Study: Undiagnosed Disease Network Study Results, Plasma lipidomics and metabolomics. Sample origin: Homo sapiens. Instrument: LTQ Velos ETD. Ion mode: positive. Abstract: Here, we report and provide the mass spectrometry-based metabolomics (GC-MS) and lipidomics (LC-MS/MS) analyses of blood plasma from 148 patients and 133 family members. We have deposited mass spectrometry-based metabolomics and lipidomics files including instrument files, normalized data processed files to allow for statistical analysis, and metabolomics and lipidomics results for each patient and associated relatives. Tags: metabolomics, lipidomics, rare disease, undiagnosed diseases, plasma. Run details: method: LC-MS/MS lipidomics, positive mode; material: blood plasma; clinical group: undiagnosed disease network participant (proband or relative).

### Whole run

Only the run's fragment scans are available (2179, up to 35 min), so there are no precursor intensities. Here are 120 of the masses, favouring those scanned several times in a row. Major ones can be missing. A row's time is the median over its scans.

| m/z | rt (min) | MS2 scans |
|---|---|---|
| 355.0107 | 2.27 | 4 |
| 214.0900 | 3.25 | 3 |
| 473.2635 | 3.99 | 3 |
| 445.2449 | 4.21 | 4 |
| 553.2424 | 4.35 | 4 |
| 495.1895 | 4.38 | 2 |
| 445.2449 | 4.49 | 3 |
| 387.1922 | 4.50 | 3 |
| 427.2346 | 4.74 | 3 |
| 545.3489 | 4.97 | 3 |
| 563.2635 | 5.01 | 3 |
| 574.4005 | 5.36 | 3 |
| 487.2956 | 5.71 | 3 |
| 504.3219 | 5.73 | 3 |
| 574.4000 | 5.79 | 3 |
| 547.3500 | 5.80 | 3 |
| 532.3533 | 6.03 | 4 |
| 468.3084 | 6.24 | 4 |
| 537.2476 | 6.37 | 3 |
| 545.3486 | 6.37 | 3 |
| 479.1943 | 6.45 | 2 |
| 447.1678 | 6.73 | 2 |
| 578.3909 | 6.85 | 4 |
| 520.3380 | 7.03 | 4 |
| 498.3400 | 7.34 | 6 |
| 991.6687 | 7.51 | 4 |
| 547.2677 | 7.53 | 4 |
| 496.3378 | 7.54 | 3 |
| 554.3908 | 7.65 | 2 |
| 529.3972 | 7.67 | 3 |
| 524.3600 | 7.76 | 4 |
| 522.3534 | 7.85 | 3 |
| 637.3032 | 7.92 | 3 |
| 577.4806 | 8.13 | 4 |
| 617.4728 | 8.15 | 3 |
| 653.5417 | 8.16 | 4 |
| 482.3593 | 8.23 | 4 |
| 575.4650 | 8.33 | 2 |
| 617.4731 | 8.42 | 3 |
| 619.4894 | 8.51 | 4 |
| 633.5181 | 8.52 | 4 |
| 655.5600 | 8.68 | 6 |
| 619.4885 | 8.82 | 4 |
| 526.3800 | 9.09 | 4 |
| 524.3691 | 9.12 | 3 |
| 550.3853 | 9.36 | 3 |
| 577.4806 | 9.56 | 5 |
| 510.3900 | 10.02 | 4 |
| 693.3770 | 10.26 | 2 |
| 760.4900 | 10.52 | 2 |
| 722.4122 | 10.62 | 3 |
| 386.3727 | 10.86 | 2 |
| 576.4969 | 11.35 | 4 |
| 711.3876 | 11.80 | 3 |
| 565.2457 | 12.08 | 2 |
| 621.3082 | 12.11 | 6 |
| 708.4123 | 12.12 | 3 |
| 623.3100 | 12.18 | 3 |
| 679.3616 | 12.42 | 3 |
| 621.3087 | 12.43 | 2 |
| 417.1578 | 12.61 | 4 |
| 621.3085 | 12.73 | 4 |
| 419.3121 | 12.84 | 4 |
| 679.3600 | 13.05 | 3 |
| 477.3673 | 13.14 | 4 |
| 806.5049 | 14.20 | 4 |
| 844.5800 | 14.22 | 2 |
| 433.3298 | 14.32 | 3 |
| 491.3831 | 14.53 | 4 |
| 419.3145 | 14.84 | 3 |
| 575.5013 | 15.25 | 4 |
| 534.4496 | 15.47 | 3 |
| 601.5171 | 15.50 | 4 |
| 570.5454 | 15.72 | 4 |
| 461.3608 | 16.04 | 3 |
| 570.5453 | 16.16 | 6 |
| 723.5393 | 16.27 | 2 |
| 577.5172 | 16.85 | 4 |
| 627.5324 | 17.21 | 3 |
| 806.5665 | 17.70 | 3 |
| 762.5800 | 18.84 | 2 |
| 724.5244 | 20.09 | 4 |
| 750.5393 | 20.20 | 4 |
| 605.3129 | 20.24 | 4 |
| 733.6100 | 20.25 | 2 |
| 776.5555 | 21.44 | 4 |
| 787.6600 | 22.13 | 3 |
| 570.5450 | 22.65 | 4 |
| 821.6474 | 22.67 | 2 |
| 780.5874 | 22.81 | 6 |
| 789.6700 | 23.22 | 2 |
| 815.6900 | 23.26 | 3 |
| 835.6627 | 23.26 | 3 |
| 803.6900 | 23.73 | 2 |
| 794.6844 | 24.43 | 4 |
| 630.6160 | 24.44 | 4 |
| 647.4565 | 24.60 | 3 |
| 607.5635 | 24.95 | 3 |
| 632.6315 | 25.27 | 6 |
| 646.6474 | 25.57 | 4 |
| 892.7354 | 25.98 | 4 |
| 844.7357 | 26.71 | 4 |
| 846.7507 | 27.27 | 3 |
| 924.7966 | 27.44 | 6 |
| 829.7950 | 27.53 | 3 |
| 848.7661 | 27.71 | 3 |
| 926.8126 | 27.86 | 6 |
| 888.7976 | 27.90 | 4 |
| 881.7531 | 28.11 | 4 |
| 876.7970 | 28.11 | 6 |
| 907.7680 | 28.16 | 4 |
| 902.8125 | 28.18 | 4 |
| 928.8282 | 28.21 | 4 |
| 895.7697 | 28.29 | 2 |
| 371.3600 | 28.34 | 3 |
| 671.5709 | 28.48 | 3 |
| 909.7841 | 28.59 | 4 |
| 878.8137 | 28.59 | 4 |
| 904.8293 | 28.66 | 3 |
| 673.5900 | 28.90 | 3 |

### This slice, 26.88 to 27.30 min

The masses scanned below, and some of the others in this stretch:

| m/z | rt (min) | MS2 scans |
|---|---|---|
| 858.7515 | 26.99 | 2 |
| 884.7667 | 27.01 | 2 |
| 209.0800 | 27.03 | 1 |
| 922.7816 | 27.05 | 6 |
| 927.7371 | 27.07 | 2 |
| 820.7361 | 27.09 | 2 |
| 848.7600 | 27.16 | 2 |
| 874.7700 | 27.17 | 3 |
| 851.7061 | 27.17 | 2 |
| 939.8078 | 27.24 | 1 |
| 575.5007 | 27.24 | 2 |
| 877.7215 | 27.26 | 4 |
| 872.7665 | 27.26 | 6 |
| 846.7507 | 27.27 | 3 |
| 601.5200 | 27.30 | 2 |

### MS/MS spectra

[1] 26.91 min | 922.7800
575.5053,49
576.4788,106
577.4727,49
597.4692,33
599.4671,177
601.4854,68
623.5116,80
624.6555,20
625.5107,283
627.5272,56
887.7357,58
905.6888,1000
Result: The ion is C59H104NO6+. A better scan would help confirm this. Some main peaks are unassigned, so the spectrum may be mixed.

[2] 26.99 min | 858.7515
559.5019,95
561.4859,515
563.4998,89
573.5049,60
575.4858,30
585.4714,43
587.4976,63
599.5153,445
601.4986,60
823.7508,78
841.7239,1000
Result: Tentative composition C54H100NO6+.
Peaks:
  841.7239 C54H97O6+ (NH3 lost)
  563.4998 C36H67O4+
  561.4859 C36H65O4+

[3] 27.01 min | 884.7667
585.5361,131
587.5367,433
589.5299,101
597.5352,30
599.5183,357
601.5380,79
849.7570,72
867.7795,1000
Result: Tentative composition C56H102NO6+. Some main peaks are unassigned, so the spectrum may be mixed.

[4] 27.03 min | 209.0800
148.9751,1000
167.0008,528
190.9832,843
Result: Tentative composition C11H13O4+. Some main peaks are unassigned, so the spectrum may be mixed.

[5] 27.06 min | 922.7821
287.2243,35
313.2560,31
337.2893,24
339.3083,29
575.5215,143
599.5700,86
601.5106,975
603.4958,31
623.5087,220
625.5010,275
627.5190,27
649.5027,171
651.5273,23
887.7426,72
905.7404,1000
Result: Tentative composition C59H104NO6+.

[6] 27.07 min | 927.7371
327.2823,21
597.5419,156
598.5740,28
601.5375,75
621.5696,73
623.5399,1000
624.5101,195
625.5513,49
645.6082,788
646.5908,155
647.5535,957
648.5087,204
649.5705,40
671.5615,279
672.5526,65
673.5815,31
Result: The ion is C59H100NaO6+. A better scan would help confirm this.

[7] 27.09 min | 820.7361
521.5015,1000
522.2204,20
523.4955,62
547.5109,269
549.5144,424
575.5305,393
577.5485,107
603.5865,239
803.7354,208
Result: The ion is C51H98NO6+. A better scan would help confirm this.

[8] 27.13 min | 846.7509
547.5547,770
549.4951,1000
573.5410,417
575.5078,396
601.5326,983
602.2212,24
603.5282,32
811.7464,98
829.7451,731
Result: The ion is C53H100NO6+.

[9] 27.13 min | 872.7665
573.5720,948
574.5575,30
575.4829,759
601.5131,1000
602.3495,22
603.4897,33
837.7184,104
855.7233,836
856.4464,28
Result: The ion is C55H102NO6+.

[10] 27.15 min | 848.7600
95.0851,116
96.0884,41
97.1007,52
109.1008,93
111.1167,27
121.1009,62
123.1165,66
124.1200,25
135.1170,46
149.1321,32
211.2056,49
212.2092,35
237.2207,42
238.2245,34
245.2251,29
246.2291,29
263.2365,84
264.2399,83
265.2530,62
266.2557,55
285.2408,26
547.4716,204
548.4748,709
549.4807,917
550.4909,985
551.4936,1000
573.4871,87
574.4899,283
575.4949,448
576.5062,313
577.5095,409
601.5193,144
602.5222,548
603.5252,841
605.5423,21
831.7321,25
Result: Tentative composition C53H100NO6+. The selected precursor is its M+2 isotope peak.

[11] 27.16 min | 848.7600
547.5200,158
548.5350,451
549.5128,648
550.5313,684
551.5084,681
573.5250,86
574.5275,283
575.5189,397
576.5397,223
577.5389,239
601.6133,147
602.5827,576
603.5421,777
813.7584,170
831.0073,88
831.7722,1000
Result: Tentative composition C53H100NO6+. The selected precursor is its M+2 isotope peak.

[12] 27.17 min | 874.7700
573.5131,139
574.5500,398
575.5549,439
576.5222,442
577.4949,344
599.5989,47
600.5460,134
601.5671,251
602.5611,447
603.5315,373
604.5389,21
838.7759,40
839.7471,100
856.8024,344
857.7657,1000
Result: Tentative composition C55H102NO6+. The selected precursor is its M+2 isotope peak.

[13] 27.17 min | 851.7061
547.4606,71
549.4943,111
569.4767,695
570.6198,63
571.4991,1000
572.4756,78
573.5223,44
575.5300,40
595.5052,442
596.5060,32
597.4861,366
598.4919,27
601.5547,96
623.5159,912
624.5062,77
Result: Tentative composition C53H96NaO6+. A better scan would help confirm this.

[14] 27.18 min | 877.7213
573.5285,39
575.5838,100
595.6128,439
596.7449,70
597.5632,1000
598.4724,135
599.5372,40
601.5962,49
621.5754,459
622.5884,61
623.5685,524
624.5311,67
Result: The ion is C55H98NaO6+. A better scan would help confirm this.

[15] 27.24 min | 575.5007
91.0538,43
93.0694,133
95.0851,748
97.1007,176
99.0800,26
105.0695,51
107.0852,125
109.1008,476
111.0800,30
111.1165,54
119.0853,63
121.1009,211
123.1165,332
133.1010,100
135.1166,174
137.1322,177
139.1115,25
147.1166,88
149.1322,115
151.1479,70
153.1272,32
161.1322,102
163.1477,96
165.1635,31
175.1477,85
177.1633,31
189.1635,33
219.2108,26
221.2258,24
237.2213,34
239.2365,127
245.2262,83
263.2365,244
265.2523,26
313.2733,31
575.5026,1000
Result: The ion is C37H67O4+. Estimated probability 0.99. Likely class: Glycerolipids.
Peaks:
  575.5026 C37H67O4+ (precursor)
  313.2733 C19H37O3+
  263.2365 C18H31O+
  245.2262 C18H29+
  239.2365 C16H31O+
  237.2213 C16H29O+
  189.1635 C14H21+
  177.1633 C13H21+
  175.1477 C13H19+
  165.1635 C12H21+
  163.1477 C12H19+
  161.1322 C12H17+
  153.1272 C10H17O+
  151.1479 C11H19+
  149.1322 C11H17+
  147.1166 C11H15+
  137.1322 C10H17+
  135.1166 C10H15+
  133.1010 C10H13+
  123.1165 C9H15+
  121.1009 C9H13+
  119.0853 C9H11+
  111.1165 C8H15+
  111.0800 C7H11O+
  109.1008 C8H13+
  107.0852 C8H11+
  105.0695 C8H9+
  97.1007 C7H13+
  95.0851 C7H11+
  93.0694 C7H9+
  91.0538 C7H7+

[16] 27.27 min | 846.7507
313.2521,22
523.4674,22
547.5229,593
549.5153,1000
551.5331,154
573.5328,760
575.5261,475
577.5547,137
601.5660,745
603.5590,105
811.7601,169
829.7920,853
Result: The ion is C53H100NO6+. A better scan would help confirm this.

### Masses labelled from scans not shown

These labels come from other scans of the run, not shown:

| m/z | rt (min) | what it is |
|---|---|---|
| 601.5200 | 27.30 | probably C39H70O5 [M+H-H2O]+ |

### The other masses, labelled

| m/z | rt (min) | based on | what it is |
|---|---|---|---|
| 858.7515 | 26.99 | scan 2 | tentatively C54H100NO6+ |
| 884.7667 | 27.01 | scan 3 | tentatively C56H102NO6+ (the spectrum may be mixed) |
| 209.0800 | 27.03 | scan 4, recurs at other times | tentatively C11H13O4+ (the spectrum may be mixed) (perhaps background, or a peak's tail) |
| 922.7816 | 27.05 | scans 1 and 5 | probably C59H104NO6+ (the spectrum may be mixed) |
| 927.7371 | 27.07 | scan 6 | probably C59H100NaO6+ |
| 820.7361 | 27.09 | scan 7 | probably C51H98NO6+ |
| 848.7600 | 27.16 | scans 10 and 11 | perhaps an isotope peak of C53H100NO6+ |
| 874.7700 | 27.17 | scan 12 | perhaps an isotope peak of C55H102NO6+ |
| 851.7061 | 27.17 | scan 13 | tentatively C53H96NaO6+ |
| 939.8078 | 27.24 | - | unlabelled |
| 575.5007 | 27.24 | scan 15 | C37H67O4+ |
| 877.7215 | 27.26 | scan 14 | probably C55H98NaO6+ |
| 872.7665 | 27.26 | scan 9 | probably C55H102NO6+ |
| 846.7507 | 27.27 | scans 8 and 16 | probably C53H100NO6+ |